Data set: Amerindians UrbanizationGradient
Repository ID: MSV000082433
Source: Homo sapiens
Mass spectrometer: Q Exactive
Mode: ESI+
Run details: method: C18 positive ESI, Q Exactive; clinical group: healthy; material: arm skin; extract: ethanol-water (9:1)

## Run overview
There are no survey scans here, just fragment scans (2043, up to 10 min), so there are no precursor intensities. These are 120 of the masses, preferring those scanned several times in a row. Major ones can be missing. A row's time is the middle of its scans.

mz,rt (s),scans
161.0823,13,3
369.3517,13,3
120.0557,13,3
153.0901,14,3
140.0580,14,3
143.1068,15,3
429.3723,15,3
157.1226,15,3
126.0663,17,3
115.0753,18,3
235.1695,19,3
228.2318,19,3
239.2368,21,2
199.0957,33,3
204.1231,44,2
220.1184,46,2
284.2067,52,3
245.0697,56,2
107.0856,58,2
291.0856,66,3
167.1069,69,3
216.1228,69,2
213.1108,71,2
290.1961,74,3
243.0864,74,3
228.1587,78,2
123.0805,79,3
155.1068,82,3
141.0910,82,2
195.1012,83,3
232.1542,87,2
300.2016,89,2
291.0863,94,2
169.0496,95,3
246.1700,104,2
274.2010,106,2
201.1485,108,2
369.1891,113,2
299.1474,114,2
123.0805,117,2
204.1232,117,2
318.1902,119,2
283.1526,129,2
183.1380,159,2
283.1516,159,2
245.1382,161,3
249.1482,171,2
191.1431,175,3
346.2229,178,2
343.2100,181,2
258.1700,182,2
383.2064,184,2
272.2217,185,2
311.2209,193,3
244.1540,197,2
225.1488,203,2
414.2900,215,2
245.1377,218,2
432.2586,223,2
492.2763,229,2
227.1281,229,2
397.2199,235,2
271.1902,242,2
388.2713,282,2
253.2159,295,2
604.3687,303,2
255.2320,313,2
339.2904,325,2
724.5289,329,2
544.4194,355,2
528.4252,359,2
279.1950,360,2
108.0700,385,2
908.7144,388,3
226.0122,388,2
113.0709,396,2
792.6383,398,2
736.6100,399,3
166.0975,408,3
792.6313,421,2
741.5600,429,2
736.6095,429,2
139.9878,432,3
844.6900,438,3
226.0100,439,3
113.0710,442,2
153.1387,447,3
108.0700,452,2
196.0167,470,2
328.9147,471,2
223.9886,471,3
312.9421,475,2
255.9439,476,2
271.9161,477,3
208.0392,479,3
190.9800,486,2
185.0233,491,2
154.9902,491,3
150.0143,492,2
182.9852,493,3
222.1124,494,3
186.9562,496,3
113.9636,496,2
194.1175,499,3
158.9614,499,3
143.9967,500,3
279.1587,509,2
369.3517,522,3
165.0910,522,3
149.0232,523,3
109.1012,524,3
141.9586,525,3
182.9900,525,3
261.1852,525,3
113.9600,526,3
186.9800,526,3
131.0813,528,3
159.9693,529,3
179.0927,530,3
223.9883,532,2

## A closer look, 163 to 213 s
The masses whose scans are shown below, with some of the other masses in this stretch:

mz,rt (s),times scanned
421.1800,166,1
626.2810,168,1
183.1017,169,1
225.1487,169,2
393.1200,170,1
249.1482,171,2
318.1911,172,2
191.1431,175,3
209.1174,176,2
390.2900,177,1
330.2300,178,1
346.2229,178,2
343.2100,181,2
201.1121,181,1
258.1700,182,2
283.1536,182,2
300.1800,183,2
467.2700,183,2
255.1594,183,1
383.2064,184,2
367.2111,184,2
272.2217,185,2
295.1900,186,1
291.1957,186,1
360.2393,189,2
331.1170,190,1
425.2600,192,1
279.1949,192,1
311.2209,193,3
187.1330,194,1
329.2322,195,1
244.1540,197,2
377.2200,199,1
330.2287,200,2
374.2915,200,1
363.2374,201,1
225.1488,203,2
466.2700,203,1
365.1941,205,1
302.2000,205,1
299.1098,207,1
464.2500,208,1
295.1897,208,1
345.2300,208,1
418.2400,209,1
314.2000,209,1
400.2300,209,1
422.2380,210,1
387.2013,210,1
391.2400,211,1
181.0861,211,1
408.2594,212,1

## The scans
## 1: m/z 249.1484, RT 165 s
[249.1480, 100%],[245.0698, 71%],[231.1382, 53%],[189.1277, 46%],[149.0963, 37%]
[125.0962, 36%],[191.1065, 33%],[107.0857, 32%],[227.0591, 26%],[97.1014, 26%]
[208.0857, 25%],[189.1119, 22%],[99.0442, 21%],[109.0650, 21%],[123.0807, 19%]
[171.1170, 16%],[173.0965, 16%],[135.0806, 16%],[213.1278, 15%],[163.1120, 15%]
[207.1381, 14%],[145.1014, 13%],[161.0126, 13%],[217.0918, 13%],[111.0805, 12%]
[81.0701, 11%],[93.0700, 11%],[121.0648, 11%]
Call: The ion is C15H21O3+. Estimated probability 0.95.
Peak assignments:
249.1480: precursor
231.1382: C15H19O2+
213.1278: C15H17O+
207.1381: C13H19O2+
191.1065: C12H15O2+
189.1277: C13H17O+
173.0965: C12H13O+
171.1170: C13H15+
163.1120: C11H15O+
149.0963: C10H13O+
145.1014: C11H13+
121.0648: C8H9O+
111.0805: C7H11O+
109.0650: C7H9O+
107.0857: C8H11+
99.0442: C5H7O2+
97.1014: C7H13+
93.0700: C7H9+
81.0701: C6H9+

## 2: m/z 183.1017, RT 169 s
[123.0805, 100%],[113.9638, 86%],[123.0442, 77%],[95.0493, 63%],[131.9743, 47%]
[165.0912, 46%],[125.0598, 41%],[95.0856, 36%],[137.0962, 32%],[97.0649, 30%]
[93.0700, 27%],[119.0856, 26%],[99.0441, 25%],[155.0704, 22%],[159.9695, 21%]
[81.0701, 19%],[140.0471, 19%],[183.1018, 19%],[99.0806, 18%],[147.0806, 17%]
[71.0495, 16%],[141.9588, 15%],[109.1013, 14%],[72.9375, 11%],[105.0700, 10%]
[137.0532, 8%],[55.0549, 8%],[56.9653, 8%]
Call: Ion C10H15O3+, likely [M+H]+ of C10H14O3; structure open. Estimated probability 0.79.
Peak assignments:
183.1018: precursor
165.0912: C10H13O2+
155.0704: C8H11O3+
147.0806: C10H11O+
140.0471: C7H8O3+•
137.0962: C9H13O+
125.0598: C7H9O2+
123.0442: C7H7O2+
119.0856: C9H11+
109.1013: C8H13+
105.0700: C8H9+
99.0806: C6H11O+
99.0441: C5H7O2+
97.0649: C6H9O+
95.0856: C7H11+
95.0493: C6H7O+
93.0700: C7H9+
81.0701: C6H9+
71.0495: C4H7O+
55.0549: C4H7+

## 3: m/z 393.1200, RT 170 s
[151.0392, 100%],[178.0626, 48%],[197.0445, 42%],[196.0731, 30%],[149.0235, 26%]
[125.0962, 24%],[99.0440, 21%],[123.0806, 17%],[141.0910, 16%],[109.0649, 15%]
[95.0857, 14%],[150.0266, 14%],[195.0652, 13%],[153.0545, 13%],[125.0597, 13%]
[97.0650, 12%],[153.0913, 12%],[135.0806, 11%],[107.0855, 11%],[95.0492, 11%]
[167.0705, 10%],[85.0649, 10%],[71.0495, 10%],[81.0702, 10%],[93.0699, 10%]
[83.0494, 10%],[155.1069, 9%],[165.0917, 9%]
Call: Ion C19H21O9+, likely [M+H]+ of C19H20O9; structure open. Estimated probability 0.73.
Peak assignments:
197.0445: C9H9O5+
196.0731: C10H12O4+•
195.0652: C10H11O4+
178.0626: C10H10O3+•
167.0705: C9H11O3+
165.0917: C10H13O2+
155.1069: C9H15O2+
153.0913: C9H13O2+
153.0545: C8H9O3+
151.0392: C8H7O3+
149.0235: C8H5O3+
141.0910: C8H13O2+
125.0597: C7H9O2+
109.0649: C7H9O+
107.0855: C8H11+
99.0440: C5H7O2+
97.0650: C6H9O+
95.0857: C7H11+
95.0492: C6H7O+
93.0699: C7H9+
85.0649: C5H9O+
83.0494: C5H7O+
81.0702: C6H9+
71.0495: C4H7O+

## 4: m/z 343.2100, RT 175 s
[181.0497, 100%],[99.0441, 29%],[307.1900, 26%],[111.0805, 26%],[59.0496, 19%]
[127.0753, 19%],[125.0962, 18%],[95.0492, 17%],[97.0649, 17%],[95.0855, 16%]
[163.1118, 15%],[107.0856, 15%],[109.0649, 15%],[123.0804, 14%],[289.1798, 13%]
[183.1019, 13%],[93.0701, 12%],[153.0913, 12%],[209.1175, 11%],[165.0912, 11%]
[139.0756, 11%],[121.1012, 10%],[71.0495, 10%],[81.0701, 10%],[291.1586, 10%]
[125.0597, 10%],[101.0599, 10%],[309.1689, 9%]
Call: Ion C18H31O6+, likely [M+H]+ of C18H30O6; structure open. Estimated probability 0.80.
Peak assignments:
309.1689: C17H25O5+
307.1900: C18H27O4+
291.1586: C17H23O4+
289.1798: C18H25O3+
209.1175: C12H17O3+
183.1019: C10H15O3+
181.0497: C9H9O4+
165.0912: C10H13O2+
163.1118: C11H15O+
153.0913: C9H13O2+
139.0756: C8H11O2+
127.0753: C7H11O2+
125.0597: C7H9O2+
111.0805: C7H11O+
109.0649: C7H9O+
107.0856: C8H11+
101.0599: C5H9O2+
99.0441: C5H7O2+
97.0649: C6H9O+
95.0855: C7H11+
95.0492: C6H7O+
93.0701: C7H9+
81.0701: C6H9+
71.0495: C4H7O+
59.0496: C3H7O+

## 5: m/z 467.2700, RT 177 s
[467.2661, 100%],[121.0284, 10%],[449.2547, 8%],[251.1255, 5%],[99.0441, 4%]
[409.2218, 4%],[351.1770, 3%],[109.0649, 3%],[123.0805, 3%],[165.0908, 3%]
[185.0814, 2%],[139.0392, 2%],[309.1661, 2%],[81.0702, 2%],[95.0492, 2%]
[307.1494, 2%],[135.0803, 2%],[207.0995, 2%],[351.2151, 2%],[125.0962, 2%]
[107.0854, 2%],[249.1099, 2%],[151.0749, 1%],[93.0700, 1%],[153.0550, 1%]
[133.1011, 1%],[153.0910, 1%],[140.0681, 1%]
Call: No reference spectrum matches. Formula: undetermined. Small ions: 153.0550 C8H9O3+, 139.0392 C7H7O3+, 109.0649 C7H9O+, 107.0854 C8H11+, 99.0441 C5H7O2+, 95.0492 C6H7O+, 93.0700 C7H9+, 81.0702 C6H9+.

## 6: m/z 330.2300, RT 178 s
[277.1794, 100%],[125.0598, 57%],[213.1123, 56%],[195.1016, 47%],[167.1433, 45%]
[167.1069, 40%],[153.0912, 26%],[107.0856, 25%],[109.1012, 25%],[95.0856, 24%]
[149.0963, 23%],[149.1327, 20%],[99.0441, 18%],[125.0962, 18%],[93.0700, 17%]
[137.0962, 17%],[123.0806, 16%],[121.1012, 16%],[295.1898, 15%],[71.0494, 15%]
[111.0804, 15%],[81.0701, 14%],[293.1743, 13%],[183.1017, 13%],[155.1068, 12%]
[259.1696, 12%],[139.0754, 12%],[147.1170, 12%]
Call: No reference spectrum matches. Formula: undetermined. Small ions: 167.1433 C11H19O+, 149.1327 C11H17+, 137.0962 C9H13O+, 125.0598 C7H9O2+, 109.1012 C8H13+, 107.0856 C8H11+, 99.0441 C5H7O2+, 95.0856 C7H11+, 93.0700 C7H9+, 81.0701 C6H9+, 71.0494 C4H7O+.

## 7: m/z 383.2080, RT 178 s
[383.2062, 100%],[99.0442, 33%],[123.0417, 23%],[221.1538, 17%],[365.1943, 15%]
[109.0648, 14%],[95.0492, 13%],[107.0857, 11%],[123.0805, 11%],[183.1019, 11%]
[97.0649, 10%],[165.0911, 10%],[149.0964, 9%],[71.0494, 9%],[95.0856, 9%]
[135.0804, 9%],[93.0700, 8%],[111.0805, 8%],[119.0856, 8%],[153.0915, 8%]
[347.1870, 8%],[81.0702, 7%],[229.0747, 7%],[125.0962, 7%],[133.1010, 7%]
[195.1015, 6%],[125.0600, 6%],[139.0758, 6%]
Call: Ion formula probably C20H31O7+. This scan alone may not settle the call. Estimated probability 0.59.
Peak assignments:
383.2062: precursor
347.1870: C20H27O5+
221.1538: C14H21O2+
195.1015: C11H15O3+
183.1019: C10H15O3+
165.0911: C10H13O2+
153.0915: C9H13O2+
149.0964: C10H13O+
139.0758: C8H11O2+
125.0600: C7H9O2+
119.0856: C9H11+
111.0805: C7H11O+
109.0648: C7H9O+
107.0857: C8H11+
99.0442: C5H7O2+
97.0649: C6H9O+
95.0856: C7H11+
95.0492: C6H7O+
93.0700: C7H9+
81.0702: C6H9+
71.0494: C4H7O+

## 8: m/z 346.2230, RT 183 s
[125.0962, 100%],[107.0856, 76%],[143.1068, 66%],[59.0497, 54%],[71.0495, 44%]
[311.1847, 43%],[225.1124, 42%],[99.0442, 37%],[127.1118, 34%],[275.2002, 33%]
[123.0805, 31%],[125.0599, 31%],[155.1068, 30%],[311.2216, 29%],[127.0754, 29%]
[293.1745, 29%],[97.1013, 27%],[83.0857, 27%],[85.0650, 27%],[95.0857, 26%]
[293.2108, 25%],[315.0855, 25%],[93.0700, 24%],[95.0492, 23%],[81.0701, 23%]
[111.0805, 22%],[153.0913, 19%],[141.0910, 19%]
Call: Ion C17H32NO6+, likely [M+NH4]+ of C17H28O6; structure open. Estimated probability 0.85.
Peak assignments:
311.1847: C17H27O5+
293.1745: C17H25O4+
155.1068: C9H15O2+
153.0913: C9H13O2+
143.1068: C8H15O2+
141.0910: C8H13O2+
127.1118: C8H15O+
127.0754: C7H11O2+
125.0599: C7H9O2+
111.0805: C7H11O+
107.0856: C8H11+
99.0442: C5H7O2+
97.1013: C7H13+
95.0857: C7H11+
95.0492: C6H7O+
93.0700: C7H9+
85.0650: C5H9O+
83.0857: C6H11+
81.0701: C6H9+
71.0495: C4H7O+
59.0497: C3H7O+

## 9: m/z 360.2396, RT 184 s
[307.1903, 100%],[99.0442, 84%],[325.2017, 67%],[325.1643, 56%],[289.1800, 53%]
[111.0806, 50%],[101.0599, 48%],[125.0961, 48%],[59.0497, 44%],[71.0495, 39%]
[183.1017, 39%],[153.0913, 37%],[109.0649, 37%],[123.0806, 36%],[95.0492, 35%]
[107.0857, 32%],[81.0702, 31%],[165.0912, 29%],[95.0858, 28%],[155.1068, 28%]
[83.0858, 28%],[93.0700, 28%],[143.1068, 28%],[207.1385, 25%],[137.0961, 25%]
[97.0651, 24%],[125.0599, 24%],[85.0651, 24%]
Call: Ion C18H34NO6+, likely [M+NH4]+ of C18H30O6; structure open. Estimated probability 0.81.
Peak assignments:
325.2017: C18H29O5+
307.1903: C18H27O4+
289.1800: C18H25O3+
183.1017: C10H15O3+
165.0912: C10H13O2+
155.1068: C9H15O2+
153.0913: C9H13O2+
143.1068: C8H15O2+
137.0961: C9H13O+
125.0599: C7H9O2+
111.0806: C7H11O+
109.0649: C7H9O+
107.0857: C8H11+
101.0599: C5H9O2+
99.0442: C5H7O2+
97.0651: C6H9O+
95.0858: C7H11+
95.0492: C6H7O+
93.0700: C7H9+
85.0651: C5H9O+
83.0858: C6H11+
81.0702: C6H9+
71.0495: C4H7O+
59.0497: C3H7O+

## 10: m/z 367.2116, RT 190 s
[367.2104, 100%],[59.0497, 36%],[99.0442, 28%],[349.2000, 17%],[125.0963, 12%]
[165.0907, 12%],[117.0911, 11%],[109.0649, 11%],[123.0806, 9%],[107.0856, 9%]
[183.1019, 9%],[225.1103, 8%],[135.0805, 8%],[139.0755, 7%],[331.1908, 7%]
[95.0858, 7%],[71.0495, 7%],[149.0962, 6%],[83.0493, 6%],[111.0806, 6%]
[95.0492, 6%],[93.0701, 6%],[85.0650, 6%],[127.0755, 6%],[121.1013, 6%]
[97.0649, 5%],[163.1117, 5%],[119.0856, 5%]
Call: The ion is C20H31O6+. This scan alone may not settle the call. Estimated probability 0.96.
Peak assignments:
367.2104: precursor
349.2000: C20H29O5+
331.1908: C20H27O4+
183.1019: C10H15O3+
165.0907: C10H13O2+
163.1117: C11H15O+
149.0962: C10H13O+
139.0755: C8H11O2+
127.0755: C7H11O2+
119.0856: C9H11+
117.0911: C6H13O2+
111.0806: C7H11O+
109.0649: C7H9O+
107.0856: C8H11+
99.0442: C5H7O2+
97.0649: C6H9O+
95.0858: C7H11+
95.0492: C6H7O+
93.0701: C7H9+
85.0650: C5H9O+
83.0493: C5H7O+
71.0495: C4H7O+
59.0497: C3H7O+

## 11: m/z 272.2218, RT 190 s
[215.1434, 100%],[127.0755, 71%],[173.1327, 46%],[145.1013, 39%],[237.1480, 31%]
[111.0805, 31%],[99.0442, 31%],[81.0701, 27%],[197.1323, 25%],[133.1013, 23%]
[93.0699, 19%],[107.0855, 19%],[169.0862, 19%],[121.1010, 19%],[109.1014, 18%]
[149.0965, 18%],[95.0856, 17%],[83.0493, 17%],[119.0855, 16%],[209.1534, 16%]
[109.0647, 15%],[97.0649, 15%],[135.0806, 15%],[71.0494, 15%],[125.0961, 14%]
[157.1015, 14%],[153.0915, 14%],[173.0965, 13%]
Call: Ion C15H30NO3+, likely [M+NH4]+ of C15H26O3; structure open. Estimated probability 0.80.
Peak assignments:
209.1534: C13H21O2+
173.1327: C13H17+
149.0965: C10H13O+
145.1013: C11H13+
127.0755: C7H11O2+
119.0855: C9H11+
111.0805: C7H11O+
109.1014: C8H13+
109.0647: C7H9O+
107.0855: C8H11+
99.0442: C5H7O2+
97.0649: C6H9O+
95.0856: C7H11+
93.0699: C7H9+
83.0493: C5H7O+
81.0701: C6H9+
71.0494: C4H7O+

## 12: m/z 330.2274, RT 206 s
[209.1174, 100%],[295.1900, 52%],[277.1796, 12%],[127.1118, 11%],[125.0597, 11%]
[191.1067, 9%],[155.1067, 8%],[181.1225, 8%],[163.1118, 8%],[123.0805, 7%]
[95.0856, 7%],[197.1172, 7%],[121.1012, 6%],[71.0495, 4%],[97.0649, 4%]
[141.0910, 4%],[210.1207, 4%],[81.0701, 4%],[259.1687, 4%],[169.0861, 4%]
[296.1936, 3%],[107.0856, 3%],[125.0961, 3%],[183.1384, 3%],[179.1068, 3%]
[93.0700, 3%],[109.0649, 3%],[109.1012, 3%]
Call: Ion C17H32NO5+, likely [M+NH4]+ of C17H28O5; structure open. Much of the strong signal is not assigned to this ion.

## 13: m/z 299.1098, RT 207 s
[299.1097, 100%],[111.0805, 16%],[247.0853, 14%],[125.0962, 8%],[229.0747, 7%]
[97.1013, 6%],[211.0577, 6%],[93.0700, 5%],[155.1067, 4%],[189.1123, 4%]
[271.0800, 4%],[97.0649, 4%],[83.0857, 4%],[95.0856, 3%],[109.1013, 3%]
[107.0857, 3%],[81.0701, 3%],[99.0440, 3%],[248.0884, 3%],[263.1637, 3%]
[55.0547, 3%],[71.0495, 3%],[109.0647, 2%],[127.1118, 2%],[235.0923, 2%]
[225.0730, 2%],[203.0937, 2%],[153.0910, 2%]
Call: Likely Triethyl citrate, CCOC(=O)CC(O)(CC(=O)OCC)C(=O)OCC (C12H20O7, [M+Na]+). Estimated probability 0.78.
Structure candidates for C12H20O7 [M+Na]+, most likely first:
Triethyl citrate, CCOC(=O)CC(O)(CC(=O)OCC)C(=O)OCC (0.78)
something else (0.22)
Peak assignments:
299.1097: precursor
271.0800: C10H16NaO7+
225.0730: C9H14NaO5+
211.0577: C8H12NaO5+
189.1123: C9H17O4+
155.1067: C9H15O2+
153.0910: C9H13O2+
127.1118: C8H15O+
111.0805: C7H11O+
109.1013: C8H13+
109.0647: C7H9O+
107.0857: C8H11+
99.0440: C5H7O2+
97.1013: C7H13+
97.0649: C6H9O+
95.0856: C7H11+
93.0700: C7H9+
83.0857: C6H11+
81.0701: C6H9+
71.0495: C4H7O+
55.0547: C4H7+

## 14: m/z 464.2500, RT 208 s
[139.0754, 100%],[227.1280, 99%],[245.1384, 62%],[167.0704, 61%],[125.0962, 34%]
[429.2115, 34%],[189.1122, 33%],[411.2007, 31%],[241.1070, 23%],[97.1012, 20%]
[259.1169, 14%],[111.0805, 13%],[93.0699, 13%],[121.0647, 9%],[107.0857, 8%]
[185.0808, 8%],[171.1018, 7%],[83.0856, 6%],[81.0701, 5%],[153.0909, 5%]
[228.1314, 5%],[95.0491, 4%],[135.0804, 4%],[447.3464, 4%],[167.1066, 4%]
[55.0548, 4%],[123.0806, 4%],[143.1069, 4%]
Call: Ion formula probably C21H38NO10+.
Peak assignments:
429.2115: C21H33O9+
411.2007: C21H31O8+
259.1169: C12H19O6+
245.1384: C12H21O5+
241.1070: C12H17O5+
227.1280: C12H19O4+
189.1122: C9H17O4+
185.0808: C9H13O4+
171.1018: C9H15O3+
167.1066: C10H15O2+
167.0704: C9H11O3+
153.0909: C9H13O2+
139.0754: C8H11O2+
121.0647: C8H9O+
111.0805: C7H11O+
107.0857: C8H11+
97.1012: C7H13+
95.0491: C6H7O+
93.0699: C7H9+
83.0856: C6H11+
81.0701: C6H9+

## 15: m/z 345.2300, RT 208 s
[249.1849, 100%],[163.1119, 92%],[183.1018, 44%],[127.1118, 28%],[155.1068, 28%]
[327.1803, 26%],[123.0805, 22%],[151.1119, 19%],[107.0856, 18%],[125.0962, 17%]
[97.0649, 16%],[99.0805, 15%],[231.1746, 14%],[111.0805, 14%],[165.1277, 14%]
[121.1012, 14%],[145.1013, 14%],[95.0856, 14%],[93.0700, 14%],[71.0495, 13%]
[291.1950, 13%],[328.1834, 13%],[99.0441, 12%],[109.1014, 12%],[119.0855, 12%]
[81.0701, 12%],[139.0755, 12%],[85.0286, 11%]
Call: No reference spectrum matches. Ranked ion formulas (unconfirmed): C17H34N2O3P+ 0.24. Small ions: 165.1277 C11H17O+, 155.1068 C9H15O2+, 151.1119 C10H15O+, 145.1013 C11H13+, 119.0855 C9H11+, 111.0805 C7H11O+, 109.1014 C8H13+, 107.0856 C8H11+, 99.0805 C6H11O+, 99.0441 C5H7O2+, 97.0649 C6H9O+, 95.0856 C7H11+, 93.0700 C7H9+, 85.0286 C4H5O2+, 81.0701 C6H9+, 71.0495 C4H7O+.

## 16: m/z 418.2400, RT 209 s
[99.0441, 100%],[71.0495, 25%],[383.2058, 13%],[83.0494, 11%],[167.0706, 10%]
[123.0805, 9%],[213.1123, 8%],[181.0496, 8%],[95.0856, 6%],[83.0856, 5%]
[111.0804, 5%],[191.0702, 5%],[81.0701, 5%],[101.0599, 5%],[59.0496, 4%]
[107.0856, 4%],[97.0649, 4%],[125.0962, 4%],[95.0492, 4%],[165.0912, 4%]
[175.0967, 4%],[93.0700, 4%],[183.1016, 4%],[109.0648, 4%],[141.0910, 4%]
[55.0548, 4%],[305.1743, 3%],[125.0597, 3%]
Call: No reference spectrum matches. Ranked ion formulas (unconfirmed): C18H37NNaO8+ 0.09. Small ions: 99.0441 C5H7O2+, 95.0856 C7H11+, 83.0856 C6H11+, 83.0494 C5H7O+, 71.0495 C4H7O+.

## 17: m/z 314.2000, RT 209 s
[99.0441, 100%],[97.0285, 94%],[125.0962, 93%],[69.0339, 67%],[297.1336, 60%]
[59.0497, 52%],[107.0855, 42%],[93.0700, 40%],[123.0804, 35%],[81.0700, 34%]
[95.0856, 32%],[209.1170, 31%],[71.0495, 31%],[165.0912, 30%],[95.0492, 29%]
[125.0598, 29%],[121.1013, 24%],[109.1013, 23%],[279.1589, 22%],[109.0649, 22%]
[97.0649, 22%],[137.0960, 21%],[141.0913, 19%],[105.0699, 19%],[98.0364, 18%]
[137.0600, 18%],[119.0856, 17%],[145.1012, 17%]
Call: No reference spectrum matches. Formula: undetermined. Small ions: 119.0856 C9H11+, 109.1013 C8H13+, 109.0649 C7H9O+, 107.0855 C8H11+, 105.0699 C8H9+, 99.0441 C5H7O2+, 97.0649 C6H9O+, 97.0285 C5H5O2+, 95.0856 C7H11+, 95.0492 C6H7O+, 93.0700 C7H9+, 81.0700 C6H9+, 71.0495 C4H7O+, 69.0339 C4H5O+, 59.0497 C3H7O+.

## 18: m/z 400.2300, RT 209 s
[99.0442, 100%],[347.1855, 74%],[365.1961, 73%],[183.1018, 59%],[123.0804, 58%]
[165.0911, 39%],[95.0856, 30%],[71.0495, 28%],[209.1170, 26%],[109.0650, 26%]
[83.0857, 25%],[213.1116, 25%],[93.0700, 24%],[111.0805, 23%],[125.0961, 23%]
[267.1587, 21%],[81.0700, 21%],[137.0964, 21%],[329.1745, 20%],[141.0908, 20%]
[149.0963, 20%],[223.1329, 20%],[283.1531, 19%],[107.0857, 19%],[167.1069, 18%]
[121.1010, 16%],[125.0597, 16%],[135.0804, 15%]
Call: Ion formula probably C18H35NNaO7+. Another ion of the same compound would help confirm this. Estimated probability 0.53.
Peak assignments:
267.1587: C15H23O4+
213.1116: C11H17O4+
209.1170: C12H17O3+
183.1018: C10H15O3+
167.1069: C10H15O2+
165.0911: C10H13O2+
149.0963: C10H13O+
141.0908: C8H13O2+
137.0964: C9H13O+
125.0597: C7H9O2+
111.0805: C7H11O+
109.0650: C7H9O+
107.0857: C8H11+
99.0442: C5H7O2+
95.0856: C7H11+
93.0700: C7H9+
83.0857: C6H11+
81.0700: C6H9+
71.0495: C4H7O+

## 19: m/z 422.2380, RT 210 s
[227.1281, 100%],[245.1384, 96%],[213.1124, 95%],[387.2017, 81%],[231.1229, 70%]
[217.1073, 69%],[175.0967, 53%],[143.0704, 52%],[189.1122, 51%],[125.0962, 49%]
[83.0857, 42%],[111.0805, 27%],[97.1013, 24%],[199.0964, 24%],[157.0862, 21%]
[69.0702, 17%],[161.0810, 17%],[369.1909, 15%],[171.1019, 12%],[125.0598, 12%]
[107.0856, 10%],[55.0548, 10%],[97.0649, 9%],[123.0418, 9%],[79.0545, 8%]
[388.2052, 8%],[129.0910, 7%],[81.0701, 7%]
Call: Ion formula probably C19H36NO9+.
Peak assignments:
387.2017: C19H31O8+
369.1909: C19H29O7+
245.1384: C12H21O5+
231.1229: C11H19O5+
227.1281: C12H19O4+
217.1073: C10H17O5+
213.1124: C11H17O4+
199.0964: C10H15O4+
189.1122: C9H17O4+
175.0967: C8H15O4+
171.1019: C9H15O3+
161.0810: C7H13O4+
157.0862: C8H13O3+
143.0704: C7H11O3+
129.0910: C7H13O2+
125.0598: C7H9O2+
111.0805: C7H11O+
107.0856: C8H11+
97.1013: C7H13+
97.0649: C6H9O+
83.0857: C6H11+
81.0701: C6H9+
79.0545: C6H7+
69.0702: C5H9+
55.0548: C4H7+

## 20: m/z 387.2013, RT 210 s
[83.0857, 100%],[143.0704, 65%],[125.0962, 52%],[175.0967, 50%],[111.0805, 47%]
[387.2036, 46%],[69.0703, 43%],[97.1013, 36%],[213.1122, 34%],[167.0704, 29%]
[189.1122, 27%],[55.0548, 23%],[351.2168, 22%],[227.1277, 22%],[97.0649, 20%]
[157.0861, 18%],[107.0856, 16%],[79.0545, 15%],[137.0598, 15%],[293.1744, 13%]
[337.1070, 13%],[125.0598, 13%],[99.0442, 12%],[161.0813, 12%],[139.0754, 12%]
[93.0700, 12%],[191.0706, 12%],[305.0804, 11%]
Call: Ion C19H31O8+, likely [M+H]+ of C19H30O8; structure open. Estimated probability 0.78.
Peak assignments:
387.2036: precursor
293.1744: C17H25O4+
227.1277: C12H19O4+
213.1122: C11H17O4+
191.0706: C11H11O3+
189.1122: C9H17O4+
175.0967: C8H15O4+
167.0704: C9H11O3+
161.0813: C7H13O4+
157.0861: C8H13O3+
143.0704: C7H11O3+
139.0754: C8H11O2+
137.0598: C8H9O2+
125.0598: C7H9O2+
111.0805: C7H11O+
107.0856: C8H11+
99.0442: C5H7O2+
97.1013: C7H13+
97.0649: C6H9O+
93.0700: C7H9+
83.0857: C6H11+
79.0545: C6H7+
69.0703: C5H9+
55.0548: C4H7+

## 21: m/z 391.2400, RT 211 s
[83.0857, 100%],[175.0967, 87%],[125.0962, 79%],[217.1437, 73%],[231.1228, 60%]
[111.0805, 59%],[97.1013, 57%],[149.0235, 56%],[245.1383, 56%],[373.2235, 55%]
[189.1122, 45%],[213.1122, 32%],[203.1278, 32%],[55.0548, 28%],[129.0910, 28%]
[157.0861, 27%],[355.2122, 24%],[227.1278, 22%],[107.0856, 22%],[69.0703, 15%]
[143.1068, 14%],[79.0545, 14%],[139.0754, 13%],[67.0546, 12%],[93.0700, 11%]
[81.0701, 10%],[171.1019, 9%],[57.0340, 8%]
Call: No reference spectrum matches. Formula: undetermined. Small ions: 171.1019 C9H15O3+, 157.0861 C8H13O3+, 143.1068 C8H15O2+, 111.0805 C7H11O+, 107.0856 C8H11+, 97.1013 C7H13+, 93.0700 C7H9+, 83.0857 C6H11+, 81.0701 C6H9+, 79.0545 C6H7+, 69.0703 C5H9+, 67.0546 C5H7+, 57.0340 C3H5O+, 55.0548 C4H7+.

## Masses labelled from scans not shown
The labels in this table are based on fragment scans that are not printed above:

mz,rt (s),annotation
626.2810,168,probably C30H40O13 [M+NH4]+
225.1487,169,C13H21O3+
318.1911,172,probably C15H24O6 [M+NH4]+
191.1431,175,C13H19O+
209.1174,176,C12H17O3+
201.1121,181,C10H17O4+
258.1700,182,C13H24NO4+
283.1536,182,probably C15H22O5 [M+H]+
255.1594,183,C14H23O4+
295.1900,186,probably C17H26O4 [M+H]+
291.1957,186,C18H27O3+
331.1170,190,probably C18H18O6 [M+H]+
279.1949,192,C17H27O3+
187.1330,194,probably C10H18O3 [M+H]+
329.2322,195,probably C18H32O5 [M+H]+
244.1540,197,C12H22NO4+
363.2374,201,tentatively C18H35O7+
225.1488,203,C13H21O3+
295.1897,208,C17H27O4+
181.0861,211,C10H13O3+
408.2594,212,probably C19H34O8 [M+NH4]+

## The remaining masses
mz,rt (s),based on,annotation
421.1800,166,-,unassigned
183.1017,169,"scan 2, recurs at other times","probably C10H14O3 [M+H]+ (perhaps background, or a peak's tail)"
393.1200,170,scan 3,probably C19H20O9 [M+H]+
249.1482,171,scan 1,C15H21O3+
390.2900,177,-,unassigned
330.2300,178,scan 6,unassigned
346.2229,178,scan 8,probably C17H28O6 [M+NH4]+
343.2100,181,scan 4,probably C18H30O6 [M+H]+
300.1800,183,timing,probably [M+NH4]+ of the molecule that gives 283.1536 (C15H22O5)
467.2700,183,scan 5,unassigned
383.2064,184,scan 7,tentatively C20H31O7+
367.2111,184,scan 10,probably C20H31O6+
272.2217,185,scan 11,probably C15H26O3 [M+NH4]+
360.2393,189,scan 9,probably C18H30O6 [M+NH4]+
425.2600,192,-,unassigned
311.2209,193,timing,probably [M+H-H2O]+ of the molecule that gives 329.2322 (C18H32O5)
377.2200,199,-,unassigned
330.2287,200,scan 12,probably C17H28O5 [M+NH4]+ (the spectrum may be mixed)
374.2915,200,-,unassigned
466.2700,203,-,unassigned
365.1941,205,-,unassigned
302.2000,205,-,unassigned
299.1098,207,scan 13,"likely Triethyl citrate, C12H20O7 [M+Na]+, usually a lab contaminant"
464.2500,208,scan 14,tentatively C21H38NO10+
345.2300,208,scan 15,unassigned
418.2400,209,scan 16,unassigned
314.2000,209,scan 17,unassigned
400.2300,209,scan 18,tentatively C18H35NNaO7+
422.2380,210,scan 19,tentatively C19H36NO9+
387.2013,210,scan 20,probably C19H30O8 [M+H]+
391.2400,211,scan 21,unassigned

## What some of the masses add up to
- At 182 s, 2 masses probably come from one molecule, C15H22O5: 283.1536 [M+H]+ and 300.1800 [M+NH4]+.
- At 195 s, 2 masses probably come from one molecule, C18H32O5: 329.2322 [M+H]+ and 311.2209 [M+H-H2O]+.